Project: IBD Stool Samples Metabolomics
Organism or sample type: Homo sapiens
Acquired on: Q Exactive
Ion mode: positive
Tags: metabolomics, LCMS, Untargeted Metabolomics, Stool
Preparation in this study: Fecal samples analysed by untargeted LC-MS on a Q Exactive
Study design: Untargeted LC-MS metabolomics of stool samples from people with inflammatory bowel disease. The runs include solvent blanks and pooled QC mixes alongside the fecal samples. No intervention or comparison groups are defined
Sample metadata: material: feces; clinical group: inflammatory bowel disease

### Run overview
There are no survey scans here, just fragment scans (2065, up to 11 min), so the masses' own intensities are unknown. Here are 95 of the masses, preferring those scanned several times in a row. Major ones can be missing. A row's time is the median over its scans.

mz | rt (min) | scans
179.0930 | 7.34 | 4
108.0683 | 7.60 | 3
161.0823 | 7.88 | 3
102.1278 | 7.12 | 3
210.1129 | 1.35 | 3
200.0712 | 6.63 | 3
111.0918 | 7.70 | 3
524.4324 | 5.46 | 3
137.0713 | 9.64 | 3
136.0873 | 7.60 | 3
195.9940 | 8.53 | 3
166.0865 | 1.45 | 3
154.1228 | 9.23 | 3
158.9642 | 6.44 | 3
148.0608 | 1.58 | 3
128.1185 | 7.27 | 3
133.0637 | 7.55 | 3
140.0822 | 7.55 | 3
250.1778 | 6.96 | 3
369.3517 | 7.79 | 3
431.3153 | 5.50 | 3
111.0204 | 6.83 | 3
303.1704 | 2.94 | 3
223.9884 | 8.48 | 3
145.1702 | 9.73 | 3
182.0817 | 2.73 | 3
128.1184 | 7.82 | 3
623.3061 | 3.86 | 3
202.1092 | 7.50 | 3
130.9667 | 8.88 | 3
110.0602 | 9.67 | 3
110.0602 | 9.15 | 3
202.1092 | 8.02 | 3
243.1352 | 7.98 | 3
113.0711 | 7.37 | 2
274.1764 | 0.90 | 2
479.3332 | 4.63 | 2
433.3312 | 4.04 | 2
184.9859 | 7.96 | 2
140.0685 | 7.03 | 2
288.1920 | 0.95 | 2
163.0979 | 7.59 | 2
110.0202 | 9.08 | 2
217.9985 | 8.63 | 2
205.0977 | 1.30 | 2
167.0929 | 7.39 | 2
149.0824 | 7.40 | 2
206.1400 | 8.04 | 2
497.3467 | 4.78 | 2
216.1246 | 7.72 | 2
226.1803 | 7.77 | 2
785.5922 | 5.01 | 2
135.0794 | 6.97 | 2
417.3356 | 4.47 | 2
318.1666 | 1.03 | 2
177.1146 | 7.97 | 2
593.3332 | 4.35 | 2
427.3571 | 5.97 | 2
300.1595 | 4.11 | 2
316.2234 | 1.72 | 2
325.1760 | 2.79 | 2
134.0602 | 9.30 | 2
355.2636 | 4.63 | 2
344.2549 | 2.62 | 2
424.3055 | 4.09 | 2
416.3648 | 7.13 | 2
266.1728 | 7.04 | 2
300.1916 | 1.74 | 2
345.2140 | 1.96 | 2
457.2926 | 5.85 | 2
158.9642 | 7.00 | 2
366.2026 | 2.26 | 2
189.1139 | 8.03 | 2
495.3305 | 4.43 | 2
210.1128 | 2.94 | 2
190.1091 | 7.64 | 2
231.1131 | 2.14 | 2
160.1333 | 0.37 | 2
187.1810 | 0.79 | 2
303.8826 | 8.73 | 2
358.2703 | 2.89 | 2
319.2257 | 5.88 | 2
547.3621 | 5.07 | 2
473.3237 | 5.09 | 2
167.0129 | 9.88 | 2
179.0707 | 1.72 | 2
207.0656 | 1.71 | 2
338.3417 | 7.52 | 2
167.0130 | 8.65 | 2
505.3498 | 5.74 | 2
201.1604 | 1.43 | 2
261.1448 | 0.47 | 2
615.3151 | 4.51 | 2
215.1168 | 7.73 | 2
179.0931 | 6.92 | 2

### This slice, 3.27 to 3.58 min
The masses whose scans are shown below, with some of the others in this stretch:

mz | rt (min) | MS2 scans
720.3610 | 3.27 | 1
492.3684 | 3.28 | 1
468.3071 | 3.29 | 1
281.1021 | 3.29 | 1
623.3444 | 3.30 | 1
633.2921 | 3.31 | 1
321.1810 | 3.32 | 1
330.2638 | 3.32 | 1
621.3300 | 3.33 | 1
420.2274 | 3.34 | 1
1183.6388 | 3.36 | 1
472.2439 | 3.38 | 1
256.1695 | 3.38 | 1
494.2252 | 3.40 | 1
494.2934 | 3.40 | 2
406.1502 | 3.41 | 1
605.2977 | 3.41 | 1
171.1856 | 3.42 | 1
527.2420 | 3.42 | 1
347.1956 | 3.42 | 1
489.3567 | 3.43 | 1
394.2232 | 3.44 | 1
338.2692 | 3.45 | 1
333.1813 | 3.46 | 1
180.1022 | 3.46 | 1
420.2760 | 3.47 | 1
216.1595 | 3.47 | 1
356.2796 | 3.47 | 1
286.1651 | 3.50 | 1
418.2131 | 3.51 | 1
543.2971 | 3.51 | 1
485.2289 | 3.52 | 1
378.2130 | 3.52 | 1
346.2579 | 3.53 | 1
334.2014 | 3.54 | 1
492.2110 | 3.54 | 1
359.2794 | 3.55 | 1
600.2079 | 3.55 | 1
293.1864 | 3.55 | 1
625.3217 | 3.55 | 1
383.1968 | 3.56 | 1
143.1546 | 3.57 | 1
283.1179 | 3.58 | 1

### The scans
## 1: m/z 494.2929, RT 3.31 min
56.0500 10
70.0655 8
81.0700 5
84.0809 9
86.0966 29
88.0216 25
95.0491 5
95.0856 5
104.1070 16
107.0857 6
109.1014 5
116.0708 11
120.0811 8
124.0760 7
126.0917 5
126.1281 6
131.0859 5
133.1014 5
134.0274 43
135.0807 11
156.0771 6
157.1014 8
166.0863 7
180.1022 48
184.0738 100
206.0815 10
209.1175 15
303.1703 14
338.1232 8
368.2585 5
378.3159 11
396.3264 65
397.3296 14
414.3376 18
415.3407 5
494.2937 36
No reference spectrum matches. Candidate ion formulas, none certain: C27H44NO5S+ 0.33. Precursor loses SO3 to 414.3376. Low-mass fragments fit 157.1014 C12H13+, 156.0771 C6H10N3O2+, 135.0807 C9H11O+, 133.1014 C10H13+, 126.1281 C8H16N+, 126.0917 C7H12NO+, 124.0760 C7H10NO+, 120.0811 C8H10N+, 116.0708 C5H10NO2+, 109.1014 C8H13+, 107.0857 C8H11+, 104.1070 C5H14NO+, 95.0856 C7H11+, 86.0966 C5H12N+, 84.0809 C5H10N+, 70.0655 C4H8N+, 56.0500 C3H6N+. Possible markers: 104.1070 (choline).

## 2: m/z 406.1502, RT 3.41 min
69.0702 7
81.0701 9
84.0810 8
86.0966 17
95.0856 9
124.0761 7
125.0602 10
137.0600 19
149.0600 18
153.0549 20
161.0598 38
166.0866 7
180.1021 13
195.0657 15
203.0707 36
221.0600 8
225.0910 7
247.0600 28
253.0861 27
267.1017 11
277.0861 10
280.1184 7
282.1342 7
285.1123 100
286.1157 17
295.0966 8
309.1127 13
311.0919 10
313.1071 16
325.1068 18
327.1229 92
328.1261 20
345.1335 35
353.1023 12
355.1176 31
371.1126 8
Likely formula C20H20O8 ([M+NH4]+, ion C20H24NO8+). Estimated probability 0.96.
Annotated peaks:
  69.0702 = C5H9+
  81.0701 = C6H9+
  95.0856 = C7H11+
  125.0602 = C7H9O2+
  137.0600 = C8H9O2+
  149.0600 = C9H9O2+
  153.0549 = C8H9O3+
  161.0598 = C10H9O2+
  166.0866 = C9H12NO2+
  180.1021 = C10H14NO2+
  195.0657 = C10H11O4+
  203.0707 = C12H11O3+
  221.0600 = C15H9O2+
  225.0910 = C15H13O2+ (loss of C5H11NO6)
  247.0600 = C13H11O5+ (loss of C7H13NO3)
  253.0861 = C16H13O3+ (loss of C4H11NO5)
  267.1017 = C17H15O3+ (loss of C3H9NO5)
  277.0861 = C18H13O3+
  280.1184 = C14H18NO5+ (loss of C6H6O3)
  282.1342 = C14H20NO5+ (loss of C6H4O3)
  285.1123 = C17H17O4+ (loss of C3H7NO4)
  295.0966 = C18H15O4+
  309.1127 = C19H17O4+
  311.0919 = C18H15O5+
  313.1071 = C18H17O5+ (loss of C2H7NO3)
  325.1068 = C19H17O5+
  327.1229 = C19H19O5+ (loss of CH5NO3)
  345.1335 = C19H21O6+ (loss of CH3NO2)
  353.1023 = C20H17O6+ (loss of 2 H2O + NH3)
  371.1126 = C20H19O7+ (loss of H2O + NH3)
Ranked candidates for C20H20O8 [M+NH4]+:
  COc1cc(C2Oc3c(OC)cc(CCC(=O)O)cc3C2C(=O)O)ccc1O (in silico) 0.12
  COc1cc(C2OC(O)C3C(c4ccc(O)c(OC)c4)OC(=O)C23)ccc1O 0.04
  COc1cc(C2c3cc(O)c(OC)cc3C(CC(=O)O)C2C(=O)O)ccc1O 0.04
  other 0.80

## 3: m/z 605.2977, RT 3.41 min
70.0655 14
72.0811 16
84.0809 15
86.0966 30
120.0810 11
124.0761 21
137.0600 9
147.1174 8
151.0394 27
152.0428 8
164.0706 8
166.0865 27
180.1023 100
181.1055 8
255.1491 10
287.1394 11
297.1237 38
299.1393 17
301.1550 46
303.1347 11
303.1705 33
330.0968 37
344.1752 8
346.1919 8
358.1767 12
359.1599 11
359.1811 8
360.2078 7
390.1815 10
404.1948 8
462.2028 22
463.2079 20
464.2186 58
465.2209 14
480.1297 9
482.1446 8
Likely formula C33H40N4O7 ([M+H]+, ion C33H41N4O7+). Estimated probability 0.85. Likely class: Tetrapyrroles and derivatives.
Annotated peaks:
  70.0655 = C4H8N+
  72.0811 = C4H10N+
  84.0809 = C5H10N+
  86.0966 = C5H12N+
  120.0810 = C8H10N+
  124.0761 = C7H10NO+
  137.0600 = C8H9O2+
  147.1174 = C11H15+
  151.0394 = C8H7O3+
  164.0706 = C9H10NO2+
  166.0865 = C9H12NO2+
  180.1023 = C10H14NO2+
  255.1491 = C16H19N2O+
  287.1394 = C16H19N2O3+
  297.1237 = C17H17N2O3+
  299.1393 = C17H19N2O3+
  301.1550 = C17H21N2O3+
  303.1347 = C16H19N2O4+
  303.1705 = C17H23N2O3+
  344.1752 = C22H22N3O+
  346.1919 = C22H24N3O+
  358.1767 = C19H24N3O4+
  359.1599 = C19H23N2O5+
  359.1811 = C16H27N2O7+
  360.2078 = C23H26N3O+
  390.1815 = C23H24N3O3+
  462.2028 = C26H28N3O5+ (loss of C7H13NO2)
  464.2186 = C26H30N3O5+ (loss of C7H11NO2)

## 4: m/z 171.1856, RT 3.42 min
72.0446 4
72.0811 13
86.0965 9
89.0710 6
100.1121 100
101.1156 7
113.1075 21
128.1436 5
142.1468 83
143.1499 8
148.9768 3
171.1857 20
Likely formula C10H22N2 ([M+H]+, ion C10H23N2+). Estimated probability 0.89.
Annotated peaks:
  72.0811 = C4H10N+ (loss of C6H13N)
  86.0965 = C5H12N+ (loss of C5H11N)
  100.1121 = C6H14N+ (loss of C4H9N)
  113.1075 = C6H13N2+ (loss of C4H10)
  128.1436 = C8H18N+ (loss of C2H5N)
  171.1857 = precursor
Ranked candidates for C10H22N2 [M+H]+:
  N,N,N',N'-tetraethylethene-1,2-diamine, CCN(C=CN(CC)CC)CC 0.17
  other 0.83

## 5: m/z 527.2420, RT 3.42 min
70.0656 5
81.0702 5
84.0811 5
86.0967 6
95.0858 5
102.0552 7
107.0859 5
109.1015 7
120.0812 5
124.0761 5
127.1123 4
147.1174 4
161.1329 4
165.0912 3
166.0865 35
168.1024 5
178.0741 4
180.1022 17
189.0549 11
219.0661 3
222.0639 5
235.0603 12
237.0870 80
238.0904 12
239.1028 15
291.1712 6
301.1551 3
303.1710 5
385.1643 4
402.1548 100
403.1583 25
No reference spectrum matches. No formula scored well. Low-mass fragments fit 168.1024 C9H14NO2+, 109.1015 C8H13+, 102.0552 C4H8NO2+, 86.0967 C5H12N+, 81.0702 C6H9+, 70.0656 C4H8N+.

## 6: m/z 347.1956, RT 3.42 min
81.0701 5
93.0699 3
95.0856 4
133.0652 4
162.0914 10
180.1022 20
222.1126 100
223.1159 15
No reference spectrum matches. Candidate ion formulas, none certain: C19H27N2O4+ 0.12.

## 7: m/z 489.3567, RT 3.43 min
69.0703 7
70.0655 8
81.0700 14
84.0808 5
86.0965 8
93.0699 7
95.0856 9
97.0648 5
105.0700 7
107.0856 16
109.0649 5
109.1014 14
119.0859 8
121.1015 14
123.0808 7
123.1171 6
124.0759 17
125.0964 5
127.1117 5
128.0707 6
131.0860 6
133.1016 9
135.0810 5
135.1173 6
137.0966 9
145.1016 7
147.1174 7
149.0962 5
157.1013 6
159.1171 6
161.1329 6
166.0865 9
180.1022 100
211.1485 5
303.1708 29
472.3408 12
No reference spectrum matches. No formula scored well. Low-mass fragments fit 161.1329 C12H17+, 159.1171 C12H15+, 157.1013 C12H13+, 149.0962 C10H13O+, 147.1174 C11H15+, 145.1016 C11H13+, 137.0966 C9H13O+, 135.1173 C10H15+, 135.0810 C9H11O+, 133.1016 C10H13+, 131.0860 C10H11+, 128.0707 C6H10NO2+, 127.1117 C8H15O+, 124.0759 C7H10NO+, 123.1171 C9H15+, 123.0808 C8H11O+, 121.1015 C9H13+, 119.0859 C9H11+, 109.1014 C8H13+, 107.0856 C8H11+, 105.0700 C8H9+, 95.0856 C7H11+, 93.0699 C7H9+, 86.0965 C5H12N+, 81.0700 C6H9+, 70.0655 C4H8N+, 69.0703 C5H9+.

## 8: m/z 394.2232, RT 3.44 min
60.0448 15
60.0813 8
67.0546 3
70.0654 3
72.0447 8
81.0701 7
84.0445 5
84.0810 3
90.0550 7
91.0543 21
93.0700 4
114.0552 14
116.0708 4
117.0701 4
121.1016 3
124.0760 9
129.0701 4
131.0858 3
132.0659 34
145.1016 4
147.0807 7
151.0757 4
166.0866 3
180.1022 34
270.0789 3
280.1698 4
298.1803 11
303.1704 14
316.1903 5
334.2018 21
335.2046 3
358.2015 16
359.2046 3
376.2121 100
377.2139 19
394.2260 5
Likely formula C21H31NO6 ([M+H]+, ion C21H32NO6+). Estimated probability 0.85.
Annotated peaks:
  60.0448 = C2H6NO+
  60.0813 = C3H10N+
  72.0447 = C3H6NO+
  81.0701 = C6H9+
  84.0445 = C4H6NO+
  90.0550 = C3H8NO2+
  91.0543 = C7H7+
  93.0700 = C7H9+
  114.0552 = C5H8NO2+
  117.0701 = C9H9+
  124.0760 = C7H10NO+
  132.0659 = C5H10NO3+
  145.1016 = C11H13+
  147.0807 = C10H11O+
  180.1022 = C10H14NO2+
  280.1698 = C19H22NO+
  298.1803 = C19H24NO2+
  316.1903 = C19H26NO3+ (loss of C2H6O3)
  334.2018 = C19H28NO4+ (loss of C2H4O2)
  358.2015 = C21H28NO4+ (loss of 2 H2O)
  376.2121 = C21H30NO5+ (loss of H2O)
  394.2260 = precursor

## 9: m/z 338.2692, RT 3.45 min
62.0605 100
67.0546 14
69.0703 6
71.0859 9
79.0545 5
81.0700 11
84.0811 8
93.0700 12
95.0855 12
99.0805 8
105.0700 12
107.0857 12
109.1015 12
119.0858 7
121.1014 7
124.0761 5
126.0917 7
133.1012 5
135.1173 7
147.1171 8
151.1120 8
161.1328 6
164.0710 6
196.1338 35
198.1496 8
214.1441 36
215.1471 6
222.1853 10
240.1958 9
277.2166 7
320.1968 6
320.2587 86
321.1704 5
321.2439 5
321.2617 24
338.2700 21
Ion formula C20H36NO3+; adduct and structure open. Estimated probability 1.00.
Annotated peaks:
  62.0605 = C2H8NO+
  67.0546 = C5H7+
  69.0703 = C5H9+
  71.0859 = C5H11+
  79.0545 = C6H7+
  81.0700 = C6H9+
  84.0811 = C5H10N+
  93.0700 = C7H9+
  95.0855 = C7H11+
  99.0805 = C6H11O+
  105.0700 = C8H9+
  107.0857 = C8H11+
  109.1015 = C8H13+
  119.0858 = C9H11+
  121.1014 = C9H13+
  124.0761 = C7H10NO+
  126.0917 = C7H12NO+
  133.1012 = C10H13+
  135.1173 = C10H15+
  147.1171 = C11H15+ (loss of C9H21NO3)
  151.1120 = C10H15O+ (loss of C10H21NO2)
  161.1328 = C12H17+ (loss of C8H19NO3)
  164.0710 = C9H10NO2+
  196.1338 = C11H18NO2+ (loss of C9H18O)
  198.1496 = C11H20NO2+ (loss of C9H16O)
  214.1441 = C11H20NO3+ (loss of C9H16)
  222.1853 = C14H24NO+ (loss of C6H12O2)
  240.1958 = C14H26NO2+ (loss of C6H10O)
  277.2166 = C18H29O2+ (loss of C2H7NO)
  320.2587 = C20H34NO2+ (loss of H2O)
  321.2439 = C20H33O3+ (loss of NH3)
  338.2700 = precursor

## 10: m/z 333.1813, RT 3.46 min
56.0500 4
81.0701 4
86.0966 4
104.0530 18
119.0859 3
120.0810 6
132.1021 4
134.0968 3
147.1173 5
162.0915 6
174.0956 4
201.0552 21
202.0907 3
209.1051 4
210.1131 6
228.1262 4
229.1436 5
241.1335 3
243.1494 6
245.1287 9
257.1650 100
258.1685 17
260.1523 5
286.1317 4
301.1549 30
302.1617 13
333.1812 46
Likely formula C18H24N2O4 ([M+H]+, ion C18H25N2O4+). Estimated probability 0.93.
Annotated peaks:
  86.0966 = C5H12N+
  120.0810 = C8H10N+
  132.1021 = C6H14NO2+
  147.1173 = C11H15+ (loss of C7H10N2O4)
  162.0915 = C10H12NO+ (loss of C8H13NO3)
  201.0552 = C12H9O3+ (loss of C6H16N2O)
  210.1131 = C11H16NO3+ (loss of C7H9NO)
  229.1436 = C12H21O4+ (loss of C6H4N2)
  243.1494 = C15H19N2O+ (loss of C3H6O3)
  245.1287 = C14H17N2O2+ (loss of C4H8O2)
  257.1650 = C16H21N2O+ (loss of C2H4O3)
  301.1549 = C17H21N2O3+ (loss of CH4O)
  333.1812 = precursor

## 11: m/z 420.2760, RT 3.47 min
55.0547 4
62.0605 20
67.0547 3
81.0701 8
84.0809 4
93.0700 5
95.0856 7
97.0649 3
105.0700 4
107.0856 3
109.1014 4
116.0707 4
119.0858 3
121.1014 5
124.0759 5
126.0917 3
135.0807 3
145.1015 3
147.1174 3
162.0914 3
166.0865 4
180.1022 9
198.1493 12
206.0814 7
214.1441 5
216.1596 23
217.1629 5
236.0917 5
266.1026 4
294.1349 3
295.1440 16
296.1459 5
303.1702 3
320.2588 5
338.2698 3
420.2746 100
Tentative composition C24H38NO5+. A better scan would help confirm this. Estimated probability 0.77.
Annotated peaks:
  55.0547 = C4H7+
  62.0605 = C2H8NO+
  67.0547 = C5H7+
  81.0701 = C6H9+
  84.0809 = C5H10N+
  93.0700 = C7H9+
  95.0856 = C7H11+
  97.0649 = C6H9O+
  105.0700 = C8H9+
  107.0856 = C8H11+
  109.1014 = C8H13+
  116.0707 = C5H10NO2+
  119.0858 = C9H11+
  121.1014 = C9H13+
  124.0759 = C7H10NO+
  126.0917 = C7H12NO+
  135.0807 = C9H11O+
  145.1015 = C11H13+
  147.1174 = C11H15+
  162.0914 = C10H12NO+
  166.0865 = C9H12NO2+
  180.1022 = C10H14NO2+
  198.1493 = C11H20NO2+
  206.0814 = C11H12NO3+
  214.1441 = C11H20NO3+
  216.1596 = C11H22NO3+
  236.0917 = C12H14NO4+ (loss of C12H24O)
  266.1026 = C13H16NO5+ (loss of C11H22)
  294.1349 = C15H20NO5+ (loss of C9H18)
  320.2588 = C20H34NO2+ (loss of C4H4O3)
  338.2698 = C20H36NO3+ (loss of C4H2O2)
  420.2746 = precursor

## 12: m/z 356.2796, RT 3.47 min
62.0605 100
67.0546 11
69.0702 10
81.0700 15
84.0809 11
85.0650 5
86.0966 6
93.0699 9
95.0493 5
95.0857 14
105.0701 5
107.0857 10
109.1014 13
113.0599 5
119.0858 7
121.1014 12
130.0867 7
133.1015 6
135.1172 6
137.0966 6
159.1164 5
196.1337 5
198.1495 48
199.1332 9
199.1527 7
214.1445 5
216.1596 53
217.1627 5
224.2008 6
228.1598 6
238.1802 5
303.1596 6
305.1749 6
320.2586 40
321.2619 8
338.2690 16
Ion formula C20H38NO4+; adduct and structure open. Estimated probability 1.00. Likely class: Organonitrogen compounds.
Annotated peaks:
  62.0605 = C2H8NO+
  67.0546 = C5H7+
  69.0702 = C5H9+
  81.0700 = C6H9+
  84.0809 = C5H10N+
  85.0650 = C5H9O+
  86.0966 = C5H12N+
  93.0699 = C7H9+
  95.0493 = C6H7O+
  95.0857 = C7H11+
  105.0701 = C8H9+
  107.0857 = C8H11+
  109.1014 = C8H13+
  113.0599 = C6H9O2+
  119.0858 = C9H11+
  121.1014 = C9H13+
  130.0867 = C6H12NO2+
  133.1015 = C10H13+
  135.1172 = C10H15+
  137.0966 = C9H13O+
  159.1164 = C12H15+
  196.1337 = C11H18NO2+ (loss of C9H20O2)
  198.1495 = C11H20NO2+ (loss of C9H18O2)
  199.1332 = C11H19O3+ (loss of C9H19NO)
  214.1445 = C11H20NO3+ (loss of C9H18O)
  216.1596 = C11H22NO3+ (loss of C9H16O)
  224.2008 = C14H26NO+ (loss of C6H12O3)
  228.1598 = C12H22NO3+ (loss of C8H16O)
  238.1802 = C14H24NO2+ (loss of C6H14O2)
  320.2586 = C20H34NO2+ (loss of 2 H2O)
  338.2690 = C20H36NO3+ (loss of H2O)

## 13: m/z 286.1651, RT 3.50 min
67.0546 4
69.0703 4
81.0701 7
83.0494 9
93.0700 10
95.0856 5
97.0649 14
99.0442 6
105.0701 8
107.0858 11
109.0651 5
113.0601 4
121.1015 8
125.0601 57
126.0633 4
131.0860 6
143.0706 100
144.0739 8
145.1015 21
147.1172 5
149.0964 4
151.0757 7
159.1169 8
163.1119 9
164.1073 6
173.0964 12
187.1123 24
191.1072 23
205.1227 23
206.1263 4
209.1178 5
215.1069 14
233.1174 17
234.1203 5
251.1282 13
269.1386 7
Ion formula C14H24NO5+; adduct and structure open. Estimated probability 1.00.
Annotated peaks:
  69.0703 = C5H9+
  81.0701 = C6H9+
  83.0494 = C5H7O+
  93.0700 = C7H9+ (loss of C7H15NO5)
  95.0856 = C7H11+ (loss of C7H13NO5)
  97.0649 = C6H9O+ (loss of C8H15NO4)
  99.0442 = C5H7O2+ (loss of C9H17NO3)
  105.0701 = C8H9+ (loss of C6H15NO5)
  107.0858 = C8H11+ (loss of C6H13NO5)
  109.0651 = C7H9O+ (loss of C7H15NO4)
  113.0601 = C6H9O2+ (loss of C8H15NO3)
  121.1015 = C9H13+ (loss of C5H11NO5)
  125.0601 = C7H9O2+ (loss of C7H15NO3)
  131.0860 = C10H11+
  143.0706 = C7H11O3+ (loss of C7H13NO2)
  145.1015 = C11H13+
  147.1172 = C11H15+ (loss of C3H9NO5)
  151.0757 = C9H11O2+ (loss of C5H13NO3)
  159.1169 = C12H15+
  163.1119 = C11H15O+ (loss of C3H9NO4)
  164.1073 = C10H14NO+ (loss of C4H10O4)
  173.0964 = C12H13O+
  187.1123 = C13H15O+
  191.1072 = C12H15O2+
  205.1227 = C13H17O2+
  209.1178 = C12H17O3+ (loss of C2H7NO2)
  215.1069 = C14H15O2+
  233.1174 = C14H17O3+ (loss of 2 H2O + NH3)
  251.1282 = C14H19O4+ (loss of H2O + NH3)
  269.1386 = C14H21O5+ (loss of NH3)

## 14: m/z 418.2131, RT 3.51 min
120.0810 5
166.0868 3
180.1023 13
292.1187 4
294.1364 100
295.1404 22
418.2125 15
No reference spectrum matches. Candidate ion formulas, none certain: C25H28N3O3+ 0.37.

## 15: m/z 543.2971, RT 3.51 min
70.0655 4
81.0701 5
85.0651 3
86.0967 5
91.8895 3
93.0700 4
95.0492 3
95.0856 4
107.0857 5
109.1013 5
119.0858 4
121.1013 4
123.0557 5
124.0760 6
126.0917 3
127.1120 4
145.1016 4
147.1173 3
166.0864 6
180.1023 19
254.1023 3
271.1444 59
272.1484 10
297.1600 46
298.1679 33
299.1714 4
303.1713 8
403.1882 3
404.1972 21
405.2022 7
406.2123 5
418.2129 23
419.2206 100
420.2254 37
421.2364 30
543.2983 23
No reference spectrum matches. Candidate ion formulas, none certain: C32H39N4O4+ 0.15. Low-mass fragments fit 124.0760 C7H10NO+, 109.1013 C8H13+, 107.0857 C8H11+, 86.0967 C5H12N+, 81.0701 C6H9+.

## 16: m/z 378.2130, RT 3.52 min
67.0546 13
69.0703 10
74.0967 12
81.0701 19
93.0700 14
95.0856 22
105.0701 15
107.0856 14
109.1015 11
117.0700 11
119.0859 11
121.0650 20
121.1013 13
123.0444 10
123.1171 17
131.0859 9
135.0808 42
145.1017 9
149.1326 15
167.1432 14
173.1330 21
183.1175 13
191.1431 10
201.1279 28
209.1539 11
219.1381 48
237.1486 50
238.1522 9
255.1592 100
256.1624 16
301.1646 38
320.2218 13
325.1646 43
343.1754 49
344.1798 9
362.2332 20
Likely formula C17H28O8 ([M+NH4]+, ion C17H32NO8+). Estimated probability 0.95.
Annotated peaks:
  67.0546 = C5H7+
  69.0703 = C5H9+
  81.0701 = C6H9+
  93.0700 = C7H9+
  95.0856 = C7H11+
  105.0701 = C8H9+
  107.0856 = C8H11+
  109.1015 = C8H13+
  117.0700 = C9H9+
  119.0859 = C9H11+
  121.0650 = C8H9O+
  121.1013 = C9H13+
  123.0444 = C7H7O2+
  123.1171 = C9H15+
  131.0859 = C10H11+
  135.0808 = C9H11O+
  145.1017 = C11H13+
  149.1326 = C11H17+
  167.1432 = C11H19O+
  173.1330 = C13H17+
  183.1175 = C14H15+
  191.1431 = C13H19O+
  201.1279 = C14H17O+
  209.1539 = C13H21O2+ (loss of C4H11NO6)
  219.1381 = C14H19O2+
  237.1486 = C14H21O3+
  255.1592 = C14H23O4+ (loss of C3H9NO4)
  301.1646 = C15H25O6+ (loss of C2H7NO2)
  325.1646 = C17H25O6+ (loss of 2 H2O + NH3)
  343.1754 = C17H27O7+ (loss of H2O + NH3)

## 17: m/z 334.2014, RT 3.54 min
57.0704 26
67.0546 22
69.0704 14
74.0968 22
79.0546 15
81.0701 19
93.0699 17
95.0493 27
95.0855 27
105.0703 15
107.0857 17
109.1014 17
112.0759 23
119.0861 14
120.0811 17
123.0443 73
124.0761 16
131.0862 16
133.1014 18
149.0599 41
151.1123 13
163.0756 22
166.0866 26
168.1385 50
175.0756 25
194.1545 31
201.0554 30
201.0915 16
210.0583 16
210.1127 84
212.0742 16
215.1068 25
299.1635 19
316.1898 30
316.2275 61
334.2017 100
Ion formula C19H28NO4+; adduct and structure open. Estimated probability 0.99.
Annotated peaks:
  57.0704 = C4H9+
  67.0546 = C5H7+
  69.0704 = C5H9+
  74.0968 = C4H12N+
  79.0546 = C6H7+
  81.0701 = C6H9+
  93.0699 = C7H9+
  95.0493 = C6H7O+
  95.0855 = C7H11+
  105.0703 = C8H9+
  107.0857 = C8H11+
  109.1014 = C8H13+
  112.0759 = C6H10NO+
  119.0861 = C9H11+
  120.0811 = C8H10N+
  123.0443 = C7H7O2+
  124.0761 = C7H10NO+
  131.0862 = C10H11+
  133.1014 = C10H13+
  149.0599 = C9H9O2+ (loss of C10H19NO2)
  151.1123 = C10H15O+ (loss of C9H13NO3)
  163.0756 = C10H11O2+ (loss of C9H17NO2)
  166.0866 = C9H12NO2+ (loss of C10H16O2)
  168.1385 = C10H18NO+ (loss of C9H10O3)
  175.0756 = C11H11O2+ (loss of C8H17NO2)
  194.1545 = C12H20NO+ (loss of C7H8O3)
  201.0915 = C13H13O2+ (loss of C6H15NO2)
  210.1127 = C11H16NO3+ (loss of C8H12O)
  215.1068 = C14H15O2+ (loss of C5H13NO2)
  334.2017 = precursor

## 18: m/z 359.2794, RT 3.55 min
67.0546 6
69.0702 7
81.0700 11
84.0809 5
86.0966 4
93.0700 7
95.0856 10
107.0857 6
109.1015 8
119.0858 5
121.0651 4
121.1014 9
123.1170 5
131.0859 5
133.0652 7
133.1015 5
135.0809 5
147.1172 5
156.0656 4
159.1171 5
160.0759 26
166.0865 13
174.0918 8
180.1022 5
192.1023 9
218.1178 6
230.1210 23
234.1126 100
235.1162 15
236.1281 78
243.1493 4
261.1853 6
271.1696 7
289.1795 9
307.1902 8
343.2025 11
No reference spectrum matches. No formula scored well. Low-mass fragments fit 159.1171 C12H15+, 147.1172 C11H15+, 133.1015 C10H13+, 131.0859 C10H11+, 123.1170 C9H15+, 121.1014 C9H13+, 119.0858 C9H11+, 109.1015 C8H13+, 107.0857 C8H11+, 95.0856 C7H11+, 93.0700 C7H9+, 81.0700 C6H9+, 69.0702 C5H9+, 67.0546 C5H7+.

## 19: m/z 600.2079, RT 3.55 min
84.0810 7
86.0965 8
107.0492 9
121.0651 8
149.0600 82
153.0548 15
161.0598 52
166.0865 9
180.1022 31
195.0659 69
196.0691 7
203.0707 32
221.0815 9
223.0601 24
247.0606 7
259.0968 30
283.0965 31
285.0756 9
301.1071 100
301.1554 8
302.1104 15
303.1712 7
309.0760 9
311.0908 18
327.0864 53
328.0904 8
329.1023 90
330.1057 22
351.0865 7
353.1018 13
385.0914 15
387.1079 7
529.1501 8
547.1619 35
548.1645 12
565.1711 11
Tentative composition C30H34NO12+. Estimated probability 0.88.
Annotated peaks:
  107.0492 = C7H7O+
  121.0651 = C8H9O+
  149.0600 = C9H9O2+
  153.0548 = C8H9O3+
  161.0598 = C10H9O2+
  166.0865 = C9H12NO2+
  180.1022 = C10H14NO2+
  195.0659 = C10H11O4+
  203.0707 = C12H11O3+
  221.0815 = C12H13O4+
  223.0601 = C11H11O5+
  247.0606 = C13H11O5+
  259.0968 = C15H15O4+
  283.0965 = C17H15O4+
  285.0756 = C16H13O5+
  301.1071 = C17H17O5+
  309.0760 = C18H13O5+
  327.0864 = C18H15O6+
  329.1023 = C18H17O6+
  351.0865 = C20H15O6+
  353.1018 = C20H17O6+
  385.0914 = C20H17O8+
  387.1079 = C20H19O8+
  529.1501 = C30H25O9+
  547.1619 = C30H27O10+ (loss of 2 H2O + NH3)
  565.1711 = C30H29O11+ (loss of H2O + NH3)

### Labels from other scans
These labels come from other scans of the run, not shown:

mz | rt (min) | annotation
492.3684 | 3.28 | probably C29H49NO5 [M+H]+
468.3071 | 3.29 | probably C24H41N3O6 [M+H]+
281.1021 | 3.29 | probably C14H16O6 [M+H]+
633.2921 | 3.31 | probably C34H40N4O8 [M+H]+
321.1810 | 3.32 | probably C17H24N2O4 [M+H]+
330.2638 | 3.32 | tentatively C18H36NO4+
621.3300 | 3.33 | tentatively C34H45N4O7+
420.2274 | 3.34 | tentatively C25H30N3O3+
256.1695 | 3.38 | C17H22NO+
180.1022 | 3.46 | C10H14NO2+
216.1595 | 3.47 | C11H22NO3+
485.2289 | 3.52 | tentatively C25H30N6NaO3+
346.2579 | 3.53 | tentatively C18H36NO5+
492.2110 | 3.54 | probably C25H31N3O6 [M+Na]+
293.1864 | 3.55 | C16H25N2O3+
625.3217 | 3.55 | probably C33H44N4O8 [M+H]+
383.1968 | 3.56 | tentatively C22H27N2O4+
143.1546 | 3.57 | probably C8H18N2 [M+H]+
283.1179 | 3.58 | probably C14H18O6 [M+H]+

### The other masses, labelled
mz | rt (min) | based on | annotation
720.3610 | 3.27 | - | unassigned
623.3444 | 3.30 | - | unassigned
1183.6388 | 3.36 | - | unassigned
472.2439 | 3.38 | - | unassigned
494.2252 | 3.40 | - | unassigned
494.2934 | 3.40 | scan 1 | unassigned
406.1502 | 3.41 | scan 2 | probably C20H20O8 [M+NH4]+
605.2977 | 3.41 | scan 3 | probably C33H40N4O7 [M+H]+
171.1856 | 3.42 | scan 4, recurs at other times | probably C10H22N2 [M+H]+ (perhaps background, or a peak's tail)
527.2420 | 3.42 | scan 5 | unassigned
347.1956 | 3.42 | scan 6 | unassigned
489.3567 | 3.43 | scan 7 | unassigned
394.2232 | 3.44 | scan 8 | probably C21H31NO6 [M+H]+
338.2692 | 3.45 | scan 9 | C20H36NO3+
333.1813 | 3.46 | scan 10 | probably C18H24N2O4 [M+H]+
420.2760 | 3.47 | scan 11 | tentatively C24H38NO5+
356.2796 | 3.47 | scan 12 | C20H38NO4+
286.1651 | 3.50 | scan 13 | C14H24NO5+
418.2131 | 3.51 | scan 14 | unassigned
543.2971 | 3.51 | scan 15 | unassigned
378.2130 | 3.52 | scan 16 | probably C17H28O8 [M+NH4]+
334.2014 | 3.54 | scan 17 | C19H28NO4+
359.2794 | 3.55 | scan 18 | unassigned
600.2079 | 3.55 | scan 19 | tentatively C30H34NO12+